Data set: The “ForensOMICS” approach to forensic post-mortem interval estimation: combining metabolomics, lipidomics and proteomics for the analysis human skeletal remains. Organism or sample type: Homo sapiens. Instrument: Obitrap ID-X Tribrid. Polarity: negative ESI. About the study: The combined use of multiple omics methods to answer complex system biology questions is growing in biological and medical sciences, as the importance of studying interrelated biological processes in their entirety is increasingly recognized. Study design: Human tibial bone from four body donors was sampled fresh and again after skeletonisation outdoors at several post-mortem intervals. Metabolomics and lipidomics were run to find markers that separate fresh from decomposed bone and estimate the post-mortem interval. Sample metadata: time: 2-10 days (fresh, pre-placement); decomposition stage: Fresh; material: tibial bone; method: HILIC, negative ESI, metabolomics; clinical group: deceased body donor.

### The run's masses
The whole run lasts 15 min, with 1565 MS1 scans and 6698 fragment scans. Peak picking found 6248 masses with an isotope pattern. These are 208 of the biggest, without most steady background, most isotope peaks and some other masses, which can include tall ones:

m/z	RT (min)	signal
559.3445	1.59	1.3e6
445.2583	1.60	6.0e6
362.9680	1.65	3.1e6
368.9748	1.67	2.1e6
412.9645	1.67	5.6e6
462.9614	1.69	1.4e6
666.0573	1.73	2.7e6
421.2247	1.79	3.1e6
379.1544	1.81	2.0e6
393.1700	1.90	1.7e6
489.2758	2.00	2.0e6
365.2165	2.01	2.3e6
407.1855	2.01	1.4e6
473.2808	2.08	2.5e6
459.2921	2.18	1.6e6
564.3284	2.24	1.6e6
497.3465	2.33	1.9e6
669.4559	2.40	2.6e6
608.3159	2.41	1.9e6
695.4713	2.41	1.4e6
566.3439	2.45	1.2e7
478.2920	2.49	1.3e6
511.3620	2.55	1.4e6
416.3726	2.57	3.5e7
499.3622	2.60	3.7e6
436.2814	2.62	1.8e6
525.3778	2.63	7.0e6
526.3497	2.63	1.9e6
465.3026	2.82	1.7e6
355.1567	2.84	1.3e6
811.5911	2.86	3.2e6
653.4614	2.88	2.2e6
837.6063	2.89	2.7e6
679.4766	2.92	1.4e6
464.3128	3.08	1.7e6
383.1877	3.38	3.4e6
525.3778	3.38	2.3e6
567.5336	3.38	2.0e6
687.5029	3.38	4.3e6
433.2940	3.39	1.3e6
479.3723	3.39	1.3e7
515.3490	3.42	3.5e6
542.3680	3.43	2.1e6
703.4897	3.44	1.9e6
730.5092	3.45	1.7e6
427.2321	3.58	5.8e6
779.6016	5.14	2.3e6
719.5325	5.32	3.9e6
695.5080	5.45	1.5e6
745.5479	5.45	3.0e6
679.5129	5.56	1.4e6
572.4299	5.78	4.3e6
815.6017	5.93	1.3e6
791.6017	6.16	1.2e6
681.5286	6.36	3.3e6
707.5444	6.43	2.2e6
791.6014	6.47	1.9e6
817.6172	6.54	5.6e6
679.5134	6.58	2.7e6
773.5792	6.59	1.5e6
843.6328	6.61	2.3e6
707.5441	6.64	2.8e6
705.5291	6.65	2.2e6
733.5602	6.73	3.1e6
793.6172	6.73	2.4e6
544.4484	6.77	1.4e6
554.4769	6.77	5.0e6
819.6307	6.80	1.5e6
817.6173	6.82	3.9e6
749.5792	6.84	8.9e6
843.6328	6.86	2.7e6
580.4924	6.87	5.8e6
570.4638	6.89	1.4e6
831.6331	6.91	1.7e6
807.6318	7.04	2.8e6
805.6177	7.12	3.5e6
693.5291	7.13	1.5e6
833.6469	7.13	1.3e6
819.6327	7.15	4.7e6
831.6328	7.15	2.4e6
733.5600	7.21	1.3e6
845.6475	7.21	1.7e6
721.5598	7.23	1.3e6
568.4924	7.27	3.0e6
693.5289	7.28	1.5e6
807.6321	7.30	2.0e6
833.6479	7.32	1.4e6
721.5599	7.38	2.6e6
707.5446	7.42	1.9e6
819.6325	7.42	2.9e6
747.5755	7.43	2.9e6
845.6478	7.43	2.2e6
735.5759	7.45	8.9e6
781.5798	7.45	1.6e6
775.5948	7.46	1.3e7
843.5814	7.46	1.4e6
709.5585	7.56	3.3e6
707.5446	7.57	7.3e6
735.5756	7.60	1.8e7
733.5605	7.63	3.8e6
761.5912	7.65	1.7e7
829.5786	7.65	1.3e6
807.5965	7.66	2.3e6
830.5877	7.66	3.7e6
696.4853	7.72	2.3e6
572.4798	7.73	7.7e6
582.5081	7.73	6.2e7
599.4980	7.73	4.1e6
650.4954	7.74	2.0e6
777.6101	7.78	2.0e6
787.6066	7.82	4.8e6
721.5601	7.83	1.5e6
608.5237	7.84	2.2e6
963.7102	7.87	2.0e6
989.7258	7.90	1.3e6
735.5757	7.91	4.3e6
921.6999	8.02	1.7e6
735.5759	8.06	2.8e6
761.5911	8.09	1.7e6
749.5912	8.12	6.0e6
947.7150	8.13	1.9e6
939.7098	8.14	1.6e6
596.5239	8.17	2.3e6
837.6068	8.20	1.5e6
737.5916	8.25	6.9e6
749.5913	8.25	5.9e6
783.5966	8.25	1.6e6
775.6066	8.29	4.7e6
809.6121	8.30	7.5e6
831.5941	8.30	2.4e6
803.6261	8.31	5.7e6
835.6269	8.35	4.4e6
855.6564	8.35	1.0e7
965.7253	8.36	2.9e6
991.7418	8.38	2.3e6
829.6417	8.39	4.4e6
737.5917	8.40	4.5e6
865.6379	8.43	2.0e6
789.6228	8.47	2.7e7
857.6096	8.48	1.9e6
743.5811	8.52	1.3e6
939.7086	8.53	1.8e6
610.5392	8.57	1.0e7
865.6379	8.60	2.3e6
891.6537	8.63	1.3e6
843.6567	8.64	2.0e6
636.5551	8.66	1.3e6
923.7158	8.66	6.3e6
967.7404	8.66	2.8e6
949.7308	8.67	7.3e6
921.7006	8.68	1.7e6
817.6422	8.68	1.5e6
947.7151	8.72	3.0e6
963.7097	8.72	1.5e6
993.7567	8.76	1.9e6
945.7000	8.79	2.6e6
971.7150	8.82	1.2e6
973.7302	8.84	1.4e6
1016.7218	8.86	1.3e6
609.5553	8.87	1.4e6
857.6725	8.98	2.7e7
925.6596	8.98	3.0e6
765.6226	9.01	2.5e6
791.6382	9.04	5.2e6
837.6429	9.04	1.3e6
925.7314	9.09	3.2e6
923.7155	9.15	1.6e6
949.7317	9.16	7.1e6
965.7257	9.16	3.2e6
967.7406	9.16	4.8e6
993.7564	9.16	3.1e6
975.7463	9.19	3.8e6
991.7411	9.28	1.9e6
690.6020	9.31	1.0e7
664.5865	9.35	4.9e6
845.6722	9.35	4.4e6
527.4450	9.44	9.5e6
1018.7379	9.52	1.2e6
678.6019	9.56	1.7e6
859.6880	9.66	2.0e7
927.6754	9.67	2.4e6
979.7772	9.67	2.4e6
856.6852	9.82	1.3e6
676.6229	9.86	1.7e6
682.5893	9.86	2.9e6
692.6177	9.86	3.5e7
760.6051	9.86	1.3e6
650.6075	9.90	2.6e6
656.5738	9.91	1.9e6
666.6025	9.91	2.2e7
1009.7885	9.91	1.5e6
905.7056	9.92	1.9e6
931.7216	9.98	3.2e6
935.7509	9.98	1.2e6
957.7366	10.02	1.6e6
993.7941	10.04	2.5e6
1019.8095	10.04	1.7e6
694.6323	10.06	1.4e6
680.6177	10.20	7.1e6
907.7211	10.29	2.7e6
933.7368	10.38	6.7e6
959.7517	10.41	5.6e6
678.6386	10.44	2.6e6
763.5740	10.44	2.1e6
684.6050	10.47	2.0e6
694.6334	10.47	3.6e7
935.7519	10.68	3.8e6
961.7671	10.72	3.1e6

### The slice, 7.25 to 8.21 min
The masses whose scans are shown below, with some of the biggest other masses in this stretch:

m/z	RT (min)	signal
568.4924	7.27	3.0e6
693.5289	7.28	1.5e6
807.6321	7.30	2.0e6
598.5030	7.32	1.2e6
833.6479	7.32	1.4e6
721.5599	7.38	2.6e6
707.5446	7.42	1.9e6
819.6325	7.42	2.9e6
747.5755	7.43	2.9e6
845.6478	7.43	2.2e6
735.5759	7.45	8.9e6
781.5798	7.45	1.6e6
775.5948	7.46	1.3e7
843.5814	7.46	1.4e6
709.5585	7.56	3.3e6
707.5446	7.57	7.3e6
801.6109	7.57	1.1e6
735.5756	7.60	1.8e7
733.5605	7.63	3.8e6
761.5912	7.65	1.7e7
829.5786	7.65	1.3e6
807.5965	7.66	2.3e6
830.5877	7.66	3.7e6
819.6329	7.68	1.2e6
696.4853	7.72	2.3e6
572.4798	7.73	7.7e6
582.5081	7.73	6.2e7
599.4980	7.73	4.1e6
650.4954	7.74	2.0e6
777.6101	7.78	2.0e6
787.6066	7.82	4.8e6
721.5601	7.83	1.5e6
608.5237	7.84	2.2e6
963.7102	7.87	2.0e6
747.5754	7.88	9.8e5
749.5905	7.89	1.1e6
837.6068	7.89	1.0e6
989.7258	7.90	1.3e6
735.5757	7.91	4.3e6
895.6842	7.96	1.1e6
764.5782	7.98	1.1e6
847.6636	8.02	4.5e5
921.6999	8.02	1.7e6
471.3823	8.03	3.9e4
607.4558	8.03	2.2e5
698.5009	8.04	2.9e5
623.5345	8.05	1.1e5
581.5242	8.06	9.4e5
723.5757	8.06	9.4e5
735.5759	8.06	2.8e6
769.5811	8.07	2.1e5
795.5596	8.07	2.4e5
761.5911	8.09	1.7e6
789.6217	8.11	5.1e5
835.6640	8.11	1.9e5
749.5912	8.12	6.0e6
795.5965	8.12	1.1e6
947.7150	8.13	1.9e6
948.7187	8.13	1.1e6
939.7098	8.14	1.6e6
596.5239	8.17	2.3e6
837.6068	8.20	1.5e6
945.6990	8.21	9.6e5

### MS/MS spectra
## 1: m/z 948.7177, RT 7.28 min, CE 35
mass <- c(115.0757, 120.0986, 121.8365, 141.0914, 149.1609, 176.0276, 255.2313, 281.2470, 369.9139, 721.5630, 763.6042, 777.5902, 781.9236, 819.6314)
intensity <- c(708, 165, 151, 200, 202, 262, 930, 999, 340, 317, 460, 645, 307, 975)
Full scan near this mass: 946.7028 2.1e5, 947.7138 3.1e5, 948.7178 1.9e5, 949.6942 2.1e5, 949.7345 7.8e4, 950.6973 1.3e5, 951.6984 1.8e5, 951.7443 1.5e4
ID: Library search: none. Formula: undetermined.

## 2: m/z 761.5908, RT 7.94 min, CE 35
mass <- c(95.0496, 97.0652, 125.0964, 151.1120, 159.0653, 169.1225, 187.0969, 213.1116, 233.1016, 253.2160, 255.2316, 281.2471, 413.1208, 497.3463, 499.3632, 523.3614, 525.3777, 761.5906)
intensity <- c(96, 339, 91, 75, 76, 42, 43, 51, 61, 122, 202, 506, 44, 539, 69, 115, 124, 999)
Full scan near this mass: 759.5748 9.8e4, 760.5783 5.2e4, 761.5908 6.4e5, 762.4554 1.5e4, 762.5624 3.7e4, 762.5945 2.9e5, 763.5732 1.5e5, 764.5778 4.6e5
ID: Best ion formula, uncertain: C46H81O8-.
Assigned peaks:
m/z 95.0496 C6H7O-
m/z 97.0652 C6H9O-
m/z 125.0964 C8H13O-
m/z 151.1120 C10H15O-
m/z 159.0653 C7H11O4-
m/z 169.1225 C10H17O2-
m/z 187.0969 C9H15O4-
m/z 213.1116 C11H17O4-
m/z 233.1016 C10H17O6-
m/z 253.2160 C16H29O2-
m/z 255.2316 C16H31O2-
m/z 281.2471 C18H33O2-
m/z 497.3463 C28H49O7-
m/z 523.3614 C30H51O7-
m/z 525.3777 C30H53O7-
m/z 761.5906 C46H81O8- (precursor)

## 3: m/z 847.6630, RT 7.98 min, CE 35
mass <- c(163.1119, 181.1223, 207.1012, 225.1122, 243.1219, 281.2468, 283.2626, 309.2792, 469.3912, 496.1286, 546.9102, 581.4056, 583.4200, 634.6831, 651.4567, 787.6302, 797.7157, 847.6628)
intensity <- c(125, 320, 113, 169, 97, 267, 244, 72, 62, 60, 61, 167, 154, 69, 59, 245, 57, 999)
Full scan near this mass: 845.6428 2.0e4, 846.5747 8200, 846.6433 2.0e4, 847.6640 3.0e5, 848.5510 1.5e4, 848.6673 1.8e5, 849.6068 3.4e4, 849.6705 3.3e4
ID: Best ion formula, uncertain: C51H91O9-.
Assigned peaks:
m/z 163.1119 C11H15O-
m/z 181.1223 C11H17O2-
m/z 207.1012 C12H15O3-
m/z 225.1122 C12H17O4-
m/z 243.1219 C12H19O5-
m/z 281.2468 C18H33O2-
m/z 283.2626 C18H35O2-
m/z 309.2792 C20H37O2-
m/z 583.4200 C33H59O8-
m/z 847.6628 C51H91O9- (precursor)

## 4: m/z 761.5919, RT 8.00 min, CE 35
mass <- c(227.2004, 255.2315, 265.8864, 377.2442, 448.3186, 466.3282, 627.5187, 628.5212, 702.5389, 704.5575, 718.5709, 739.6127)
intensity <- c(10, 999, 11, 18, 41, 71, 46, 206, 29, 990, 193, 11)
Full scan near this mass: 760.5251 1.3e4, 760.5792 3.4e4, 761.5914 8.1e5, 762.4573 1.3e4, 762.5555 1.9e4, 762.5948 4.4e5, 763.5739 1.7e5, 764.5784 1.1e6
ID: Best ion formula, uncertain: C46H81O8-.
Assigned peaks:
m/z 255.2315 C16H31O2-
m/z 627.5187 C37H71O7-
m/z 704.5575 C43H76O7-•
m/z 718.5709 C44H78O7-•

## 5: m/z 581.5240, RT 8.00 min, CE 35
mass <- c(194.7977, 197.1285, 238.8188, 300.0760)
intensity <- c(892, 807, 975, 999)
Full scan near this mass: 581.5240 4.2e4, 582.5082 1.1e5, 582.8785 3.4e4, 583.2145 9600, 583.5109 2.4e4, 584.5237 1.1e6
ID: Best ion formula, uncertain: C35H69N2O4-. A better scan would help confirm this. Some main peaks are unassigned, so the spectrum may be mixed.

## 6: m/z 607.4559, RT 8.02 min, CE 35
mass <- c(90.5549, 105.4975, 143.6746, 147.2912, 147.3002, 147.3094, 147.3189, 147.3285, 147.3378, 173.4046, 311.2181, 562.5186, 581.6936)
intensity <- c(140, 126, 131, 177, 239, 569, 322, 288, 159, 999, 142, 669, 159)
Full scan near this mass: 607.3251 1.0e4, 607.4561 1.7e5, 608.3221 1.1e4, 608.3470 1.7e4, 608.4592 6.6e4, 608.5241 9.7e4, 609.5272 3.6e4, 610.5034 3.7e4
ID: Best ion formula, uncertain: C36H63O7-. Some main peaks are unassigned, so the spectrum may be mixed.

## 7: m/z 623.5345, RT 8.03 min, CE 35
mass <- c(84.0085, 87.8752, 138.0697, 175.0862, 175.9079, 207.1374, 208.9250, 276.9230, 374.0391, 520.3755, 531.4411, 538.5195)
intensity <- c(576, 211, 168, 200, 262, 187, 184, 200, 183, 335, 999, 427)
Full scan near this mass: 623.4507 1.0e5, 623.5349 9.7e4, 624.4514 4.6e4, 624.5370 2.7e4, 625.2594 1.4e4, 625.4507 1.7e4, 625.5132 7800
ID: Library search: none. Formula candidates: C37H71N2O5- 0.30. The spectrum may be mixed.

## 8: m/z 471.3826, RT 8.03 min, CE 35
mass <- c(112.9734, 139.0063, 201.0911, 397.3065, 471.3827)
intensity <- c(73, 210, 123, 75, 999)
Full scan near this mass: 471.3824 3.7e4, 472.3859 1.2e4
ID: Best ion formula, uncertain: C31H51O3-.

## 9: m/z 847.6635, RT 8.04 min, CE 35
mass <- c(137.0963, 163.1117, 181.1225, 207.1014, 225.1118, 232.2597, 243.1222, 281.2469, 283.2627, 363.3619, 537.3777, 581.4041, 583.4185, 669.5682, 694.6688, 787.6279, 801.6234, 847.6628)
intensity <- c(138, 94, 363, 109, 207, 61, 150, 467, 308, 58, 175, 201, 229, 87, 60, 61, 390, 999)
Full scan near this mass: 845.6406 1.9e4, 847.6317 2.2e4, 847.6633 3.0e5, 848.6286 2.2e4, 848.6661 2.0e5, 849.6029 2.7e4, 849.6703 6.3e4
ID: Best ion formula, uncertain: C51H91O9-.
Assigned peaks:
m/z 137.0963 C9H13O-
m/z 163.1117 C11H15O-
m/z 181.1225 C11H17O2-
m/z 207.1014 C12H15O3-
m/z 225.1118 C12H17O4-
m/z 243.1222 C12H19O5-
m/z 281.2469 C18H33O2-
m/z 283.2627 C18H35O2-
m/z 363.3619 C25H47O-
m/z 537.3777 C31H53O7-
m/z 581.4041 C33H57O8-
m/z 583.4185 C33H59O8-
m/z 847.6628 C51H91O9- (precursor)

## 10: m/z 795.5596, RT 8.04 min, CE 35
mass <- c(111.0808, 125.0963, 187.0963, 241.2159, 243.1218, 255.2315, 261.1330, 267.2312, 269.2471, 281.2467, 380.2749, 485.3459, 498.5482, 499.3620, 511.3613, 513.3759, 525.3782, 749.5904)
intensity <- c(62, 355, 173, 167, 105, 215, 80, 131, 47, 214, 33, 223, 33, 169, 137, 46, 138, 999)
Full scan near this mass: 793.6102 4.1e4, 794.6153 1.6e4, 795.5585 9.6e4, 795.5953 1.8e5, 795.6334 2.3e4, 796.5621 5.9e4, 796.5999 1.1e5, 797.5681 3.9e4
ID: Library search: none. Formula: undetermined. The spectrum may be mixed.

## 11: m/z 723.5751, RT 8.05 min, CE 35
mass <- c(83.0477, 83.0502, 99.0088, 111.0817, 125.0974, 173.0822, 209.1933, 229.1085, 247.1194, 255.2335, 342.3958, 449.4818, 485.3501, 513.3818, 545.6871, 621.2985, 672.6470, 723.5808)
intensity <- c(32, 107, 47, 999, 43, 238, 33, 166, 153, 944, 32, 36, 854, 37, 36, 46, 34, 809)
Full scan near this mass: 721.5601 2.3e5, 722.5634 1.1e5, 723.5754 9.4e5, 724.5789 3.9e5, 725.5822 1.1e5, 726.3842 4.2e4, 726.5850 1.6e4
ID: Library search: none. Formula: undetermined.

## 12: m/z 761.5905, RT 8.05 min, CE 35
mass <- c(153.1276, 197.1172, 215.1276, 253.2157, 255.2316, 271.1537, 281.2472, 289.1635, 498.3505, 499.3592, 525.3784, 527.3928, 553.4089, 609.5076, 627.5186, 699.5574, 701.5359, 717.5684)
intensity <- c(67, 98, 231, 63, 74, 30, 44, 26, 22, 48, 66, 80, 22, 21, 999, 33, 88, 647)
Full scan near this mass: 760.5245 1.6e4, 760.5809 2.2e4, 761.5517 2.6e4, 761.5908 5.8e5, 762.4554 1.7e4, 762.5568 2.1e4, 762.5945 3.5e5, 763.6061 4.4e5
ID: Best ion formula, uncertain: C46H81O8-.
Assigned peaks:
m/z 153.1276 C10H17O-
m/z 197.1172 C11H17O3-
m/z 215.1276 C11H19O4-
m/z 253.2157 C16H29O2-
m/z 255.2316 C16H31O2-
m/z 281.2472 C18H33O2-
m/z 525.3784 C30H53O7-
m/z 527.3928 C30H55O7-
m/z 627.5186 C37H71O7-

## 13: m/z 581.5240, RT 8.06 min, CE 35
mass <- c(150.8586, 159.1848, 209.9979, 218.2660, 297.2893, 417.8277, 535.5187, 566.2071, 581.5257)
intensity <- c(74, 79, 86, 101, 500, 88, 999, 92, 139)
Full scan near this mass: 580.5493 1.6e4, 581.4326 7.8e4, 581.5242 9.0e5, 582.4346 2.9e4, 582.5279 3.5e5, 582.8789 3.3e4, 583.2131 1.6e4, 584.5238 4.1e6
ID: Best ion formula, uncertain: C35H69N2O4-. Class: Fatty Acyls.
Assigned peaks:
m/z 297.2893 C18H37N2O-
m/z 535.5187 C34H67N2O2-
m/z 581.5257 C35H69N2O4- (precursor)

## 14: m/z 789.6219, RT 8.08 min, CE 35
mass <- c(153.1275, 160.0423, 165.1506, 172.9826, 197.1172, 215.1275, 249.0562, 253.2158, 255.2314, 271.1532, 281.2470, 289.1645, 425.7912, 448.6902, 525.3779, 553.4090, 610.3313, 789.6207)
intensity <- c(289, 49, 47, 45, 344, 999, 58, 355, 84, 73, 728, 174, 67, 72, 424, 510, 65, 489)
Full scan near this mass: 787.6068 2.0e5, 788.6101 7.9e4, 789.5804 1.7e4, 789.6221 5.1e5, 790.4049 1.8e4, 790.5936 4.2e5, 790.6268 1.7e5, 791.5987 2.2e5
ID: Best ion formula, uncertain: C48H85O8-.
Assigned peaks:
m/z 153.1275 C10H17O-
m/z 197.1172 C11H17O3-
m/z 215.1275 C11H19O4-
m/z 253.2158 C16H29O2-
m/z 255.2314 C16H31O2-
m/z 271.1532 C14H23O5-
m/z 281.2470 C18H33O2-
m/z 289.1645 C14H25O6-
m/z 525.3779 C30H53O7-
m/z 553.4090 C32H57O7-
m/z 789.6207 C48H85O8- (precursor)

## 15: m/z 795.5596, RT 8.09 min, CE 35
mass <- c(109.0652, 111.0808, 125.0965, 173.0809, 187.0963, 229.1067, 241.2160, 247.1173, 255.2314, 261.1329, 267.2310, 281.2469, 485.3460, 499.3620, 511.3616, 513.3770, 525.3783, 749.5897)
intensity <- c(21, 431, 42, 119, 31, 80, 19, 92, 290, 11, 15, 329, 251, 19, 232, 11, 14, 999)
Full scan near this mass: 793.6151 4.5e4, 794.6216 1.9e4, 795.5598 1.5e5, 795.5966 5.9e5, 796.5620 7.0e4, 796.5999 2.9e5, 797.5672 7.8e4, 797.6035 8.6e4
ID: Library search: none. Formula: undetermined. The spectrum may be mixed.

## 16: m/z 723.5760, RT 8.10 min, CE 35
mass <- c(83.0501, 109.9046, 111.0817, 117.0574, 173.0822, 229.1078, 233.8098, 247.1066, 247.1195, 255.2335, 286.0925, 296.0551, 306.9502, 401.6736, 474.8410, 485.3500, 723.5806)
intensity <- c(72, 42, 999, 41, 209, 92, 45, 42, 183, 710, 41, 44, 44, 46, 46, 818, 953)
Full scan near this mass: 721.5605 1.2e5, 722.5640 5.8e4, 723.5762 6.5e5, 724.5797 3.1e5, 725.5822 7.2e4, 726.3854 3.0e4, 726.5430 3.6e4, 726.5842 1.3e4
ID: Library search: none. Formula: undetermined.

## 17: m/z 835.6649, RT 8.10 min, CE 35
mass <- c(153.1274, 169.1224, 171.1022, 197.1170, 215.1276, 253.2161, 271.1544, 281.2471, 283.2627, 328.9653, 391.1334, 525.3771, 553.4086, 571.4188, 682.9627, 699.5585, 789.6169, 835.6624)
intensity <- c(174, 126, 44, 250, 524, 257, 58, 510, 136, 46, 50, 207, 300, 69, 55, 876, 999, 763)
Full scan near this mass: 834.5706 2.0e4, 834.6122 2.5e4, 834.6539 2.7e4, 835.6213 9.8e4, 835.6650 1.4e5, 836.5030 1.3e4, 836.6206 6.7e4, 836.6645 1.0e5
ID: Best ion formula, uncertain: C50H91O9-.
Assigned peaks:
m/z 153.1274 C10H17O-
m/z 169.1224 C10H17O2-
m/z 171.1022 C9H15O3-
m/z 197.1170 C11H17O3-
m/z 215.1276 C11H19O4-
m/z 253.2161 C16H29O2-
m/z 271.1544 C14H23O5-
m/z 281.2471 C18H33O2-
m/z 283.2627 C18H35O2-
m/z 525.3771 C30H53O7-
m/z 553.4086 C32H57O7-
m/z 571.4188 C32H59O8-
m/z 835.6624 C50H91O9- (precursor)

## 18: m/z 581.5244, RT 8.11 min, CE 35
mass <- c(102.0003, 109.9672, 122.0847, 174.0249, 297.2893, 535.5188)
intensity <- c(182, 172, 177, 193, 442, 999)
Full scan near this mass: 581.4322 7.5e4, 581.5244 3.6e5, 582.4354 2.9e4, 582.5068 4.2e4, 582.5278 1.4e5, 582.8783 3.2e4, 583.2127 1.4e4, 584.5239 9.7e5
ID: Best ion formula, uncertain: C35H69N2O4-. Class: Fatty Acyls.
Assigned peaks:
m/z 122.0847 C7H10N2-•
m/z 297.2893 C18H37N2O-
m/z 535.5188 C34H67N2O2-

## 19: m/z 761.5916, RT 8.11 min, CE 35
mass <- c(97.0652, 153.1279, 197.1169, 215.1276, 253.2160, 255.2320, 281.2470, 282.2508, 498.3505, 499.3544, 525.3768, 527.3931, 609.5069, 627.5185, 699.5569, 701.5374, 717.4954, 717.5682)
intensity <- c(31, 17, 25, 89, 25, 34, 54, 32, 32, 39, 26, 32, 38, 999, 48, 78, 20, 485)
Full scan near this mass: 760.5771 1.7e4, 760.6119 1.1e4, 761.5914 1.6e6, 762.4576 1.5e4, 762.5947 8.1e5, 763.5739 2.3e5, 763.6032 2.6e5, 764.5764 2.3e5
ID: Best ion formula, uncertain: C46H81O8-.
Assigned peaks:
m/z 215.1276 C11H19O4-
m/z 281.2470 C18H33O2-
m/z 627.5185 C37H71O7-

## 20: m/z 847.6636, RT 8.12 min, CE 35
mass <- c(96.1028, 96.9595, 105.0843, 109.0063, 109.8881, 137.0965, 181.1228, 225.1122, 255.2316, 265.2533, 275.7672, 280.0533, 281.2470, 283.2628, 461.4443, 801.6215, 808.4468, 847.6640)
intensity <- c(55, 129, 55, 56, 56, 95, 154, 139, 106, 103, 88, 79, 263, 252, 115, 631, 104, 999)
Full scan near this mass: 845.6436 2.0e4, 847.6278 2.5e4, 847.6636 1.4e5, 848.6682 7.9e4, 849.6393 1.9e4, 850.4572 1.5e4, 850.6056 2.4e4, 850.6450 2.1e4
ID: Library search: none. Formula: undetermined. Mass differences fit C2H6O to 801.6215.

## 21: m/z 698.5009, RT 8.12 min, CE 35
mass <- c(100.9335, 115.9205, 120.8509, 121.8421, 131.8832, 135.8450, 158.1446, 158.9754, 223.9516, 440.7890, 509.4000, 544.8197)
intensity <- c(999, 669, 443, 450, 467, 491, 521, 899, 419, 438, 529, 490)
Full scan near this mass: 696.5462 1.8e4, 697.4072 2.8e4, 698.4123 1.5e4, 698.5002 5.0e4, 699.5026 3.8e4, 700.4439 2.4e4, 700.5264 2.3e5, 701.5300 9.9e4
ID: Reads as inorganic or metal-containing ion.

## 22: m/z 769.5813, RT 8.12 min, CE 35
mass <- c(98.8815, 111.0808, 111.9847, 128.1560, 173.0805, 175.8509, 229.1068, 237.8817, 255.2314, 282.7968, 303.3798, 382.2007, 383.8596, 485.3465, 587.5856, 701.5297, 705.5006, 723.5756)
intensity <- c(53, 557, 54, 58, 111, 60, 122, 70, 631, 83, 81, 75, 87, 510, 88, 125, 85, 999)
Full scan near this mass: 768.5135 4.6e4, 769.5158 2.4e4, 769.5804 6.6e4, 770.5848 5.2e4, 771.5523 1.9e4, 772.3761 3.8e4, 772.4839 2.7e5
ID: Ion formula C44H81O10-; adduct and structure open. Class: Glycerolipids.
Assigned peaks:
m/z 111.0808 C7H11O-
m/z 173.0805 C8H13O4-
m/z 229.1068 C11H17O5-
m/z 255.2314 C16H31O2-
m/z 485.3465 C27H49O7-
m/z 723.5756 C43H79O8-

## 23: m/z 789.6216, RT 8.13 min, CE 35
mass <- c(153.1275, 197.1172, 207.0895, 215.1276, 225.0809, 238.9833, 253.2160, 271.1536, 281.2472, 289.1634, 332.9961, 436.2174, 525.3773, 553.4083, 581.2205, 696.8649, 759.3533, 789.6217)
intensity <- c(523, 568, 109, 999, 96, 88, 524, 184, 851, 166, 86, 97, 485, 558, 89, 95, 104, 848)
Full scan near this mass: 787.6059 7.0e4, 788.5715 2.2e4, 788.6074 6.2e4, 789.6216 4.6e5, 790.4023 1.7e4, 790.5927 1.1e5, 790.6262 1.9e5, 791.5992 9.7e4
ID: Best ion formula, uncertain: C48H85O8-.
Assigned peaks:
m/z 153.1275 C10H17O-
m/z 197.1172 C11H17O3-
m/z 215.1276 C11H19O4-
m/z 253.2160 C16H29O2-
m/z 271.1536 C14H23O5-
m/z 281.2472 C18H33O2-
m/z 289.1634 C14H25O6-
m/z 525.3773 C30H53O7-
m/z 553.4083 C32H57O7-
m/z 789.6217 C48H85O8- (precursor)

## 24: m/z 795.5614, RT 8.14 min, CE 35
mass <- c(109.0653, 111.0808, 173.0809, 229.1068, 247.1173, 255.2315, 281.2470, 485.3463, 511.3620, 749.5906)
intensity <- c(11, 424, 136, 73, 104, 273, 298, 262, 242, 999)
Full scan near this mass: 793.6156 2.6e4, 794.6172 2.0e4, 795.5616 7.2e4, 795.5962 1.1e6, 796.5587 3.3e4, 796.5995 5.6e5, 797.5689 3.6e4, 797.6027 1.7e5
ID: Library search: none. Formula: undetermined. The spectrum may be mixed.

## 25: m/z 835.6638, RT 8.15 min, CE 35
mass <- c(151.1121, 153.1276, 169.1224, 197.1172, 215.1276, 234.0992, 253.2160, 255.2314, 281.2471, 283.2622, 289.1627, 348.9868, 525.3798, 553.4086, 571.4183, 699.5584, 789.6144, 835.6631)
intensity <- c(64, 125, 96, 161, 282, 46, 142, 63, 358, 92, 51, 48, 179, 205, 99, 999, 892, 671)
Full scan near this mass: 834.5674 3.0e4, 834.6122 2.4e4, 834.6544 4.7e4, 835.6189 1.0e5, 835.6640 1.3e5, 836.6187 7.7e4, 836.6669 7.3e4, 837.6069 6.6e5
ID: Best ion formula, uncertain: C50H91O9-.

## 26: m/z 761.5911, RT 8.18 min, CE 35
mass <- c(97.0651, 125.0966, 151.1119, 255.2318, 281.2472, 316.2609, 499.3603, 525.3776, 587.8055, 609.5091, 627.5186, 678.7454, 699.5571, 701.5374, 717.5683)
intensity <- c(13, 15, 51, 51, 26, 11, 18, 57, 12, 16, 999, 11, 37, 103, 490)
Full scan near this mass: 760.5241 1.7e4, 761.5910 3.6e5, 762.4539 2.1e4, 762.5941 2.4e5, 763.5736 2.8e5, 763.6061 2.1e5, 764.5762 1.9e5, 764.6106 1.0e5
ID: Best ion formula, uncertain: C46H81O8-. The call may need more than this one scan.
Assigned peaks:
m/z 151.1119 C10H15O-
m/z 255.2318 C16H31O2-
m/z 525.3776 C30H53O7-
m/z 627.5186 C37H71O7-

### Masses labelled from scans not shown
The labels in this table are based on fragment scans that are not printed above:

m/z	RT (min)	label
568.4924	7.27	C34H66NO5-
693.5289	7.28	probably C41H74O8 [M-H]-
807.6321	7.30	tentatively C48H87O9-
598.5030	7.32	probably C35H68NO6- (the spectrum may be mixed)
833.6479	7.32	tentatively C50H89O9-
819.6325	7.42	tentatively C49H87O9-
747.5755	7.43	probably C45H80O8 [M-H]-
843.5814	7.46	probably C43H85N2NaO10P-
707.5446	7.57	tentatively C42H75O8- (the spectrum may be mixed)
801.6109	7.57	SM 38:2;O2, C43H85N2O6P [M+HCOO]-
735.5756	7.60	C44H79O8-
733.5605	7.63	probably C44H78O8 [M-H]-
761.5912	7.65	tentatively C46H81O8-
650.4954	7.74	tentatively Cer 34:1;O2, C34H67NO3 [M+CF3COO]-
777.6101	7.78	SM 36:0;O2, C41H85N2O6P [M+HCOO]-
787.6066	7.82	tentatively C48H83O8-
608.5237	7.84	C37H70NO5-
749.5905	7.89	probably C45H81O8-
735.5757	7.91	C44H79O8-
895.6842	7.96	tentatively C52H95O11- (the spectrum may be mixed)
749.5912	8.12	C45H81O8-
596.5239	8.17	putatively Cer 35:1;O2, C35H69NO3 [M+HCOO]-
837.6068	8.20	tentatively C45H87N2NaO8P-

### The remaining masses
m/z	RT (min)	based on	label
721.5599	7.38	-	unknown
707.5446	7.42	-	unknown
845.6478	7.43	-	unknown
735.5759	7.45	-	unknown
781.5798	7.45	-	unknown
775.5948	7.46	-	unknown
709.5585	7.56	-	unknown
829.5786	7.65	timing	probably [M-H+HCOONa]- of the molecule that gives 761.5912 (tentatively C46H82O8)
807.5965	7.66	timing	probably [M+HCOO]- of the molecule that gives 761.5912 (tentatively C46H82O8)
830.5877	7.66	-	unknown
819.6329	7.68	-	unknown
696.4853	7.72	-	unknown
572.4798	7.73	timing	probably [M+Cl]- of the molecule that gives 650.4954 (tentatively Cer 34:1;O2)
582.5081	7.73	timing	probably [M+HCOO]- of the molecule that gives 650.4954 (tentatively Cer 34:1;O2)
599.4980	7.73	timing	probably [M+NO3]- of the molecule that gives 650.4954 (tentatively Cer 34:1;O2)
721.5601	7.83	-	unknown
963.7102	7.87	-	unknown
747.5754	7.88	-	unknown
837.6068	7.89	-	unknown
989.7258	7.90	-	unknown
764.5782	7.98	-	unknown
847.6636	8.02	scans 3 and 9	tentatively C51H91O9-
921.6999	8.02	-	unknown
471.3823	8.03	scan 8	tentatively C31H51O3-
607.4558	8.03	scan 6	tentatively C36H63O7- (the spectrum may be mixed)
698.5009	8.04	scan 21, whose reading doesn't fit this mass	unknown
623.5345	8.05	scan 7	unknown
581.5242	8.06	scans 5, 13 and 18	tentatively C35H69N2O4- (the spectrum may be mixed)
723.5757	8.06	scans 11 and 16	unknown
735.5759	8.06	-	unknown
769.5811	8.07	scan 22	C44H81O10-
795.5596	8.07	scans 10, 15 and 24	unknown
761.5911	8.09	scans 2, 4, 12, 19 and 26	tentatively C46H81O8-
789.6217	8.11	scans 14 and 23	tentatively C48H85O8-
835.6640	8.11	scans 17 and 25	tentatively C50H91O9-
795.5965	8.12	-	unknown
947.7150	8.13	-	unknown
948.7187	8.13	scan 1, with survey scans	probably an isotope peak of 947.7150
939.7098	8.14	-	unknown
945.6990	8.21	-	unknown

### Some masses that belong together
- At 7.65 min, 3 masses probably come from one molecule, C46H82O8: 761.5912 [M-H]-, 807.5965 [M+HCOO]- and 829.5786 [M-H+HCOONa]-.
- At 7.74 min, 4 masses probably come from one molecule, tentatively Cer 34:1;O2 (C34H67NO3): 650.4954 [M+CF3COO]-, 582.5081 [M+HCOO]-, 572.4798 [M+Cl]- and 599.4980 [M+NO3]-.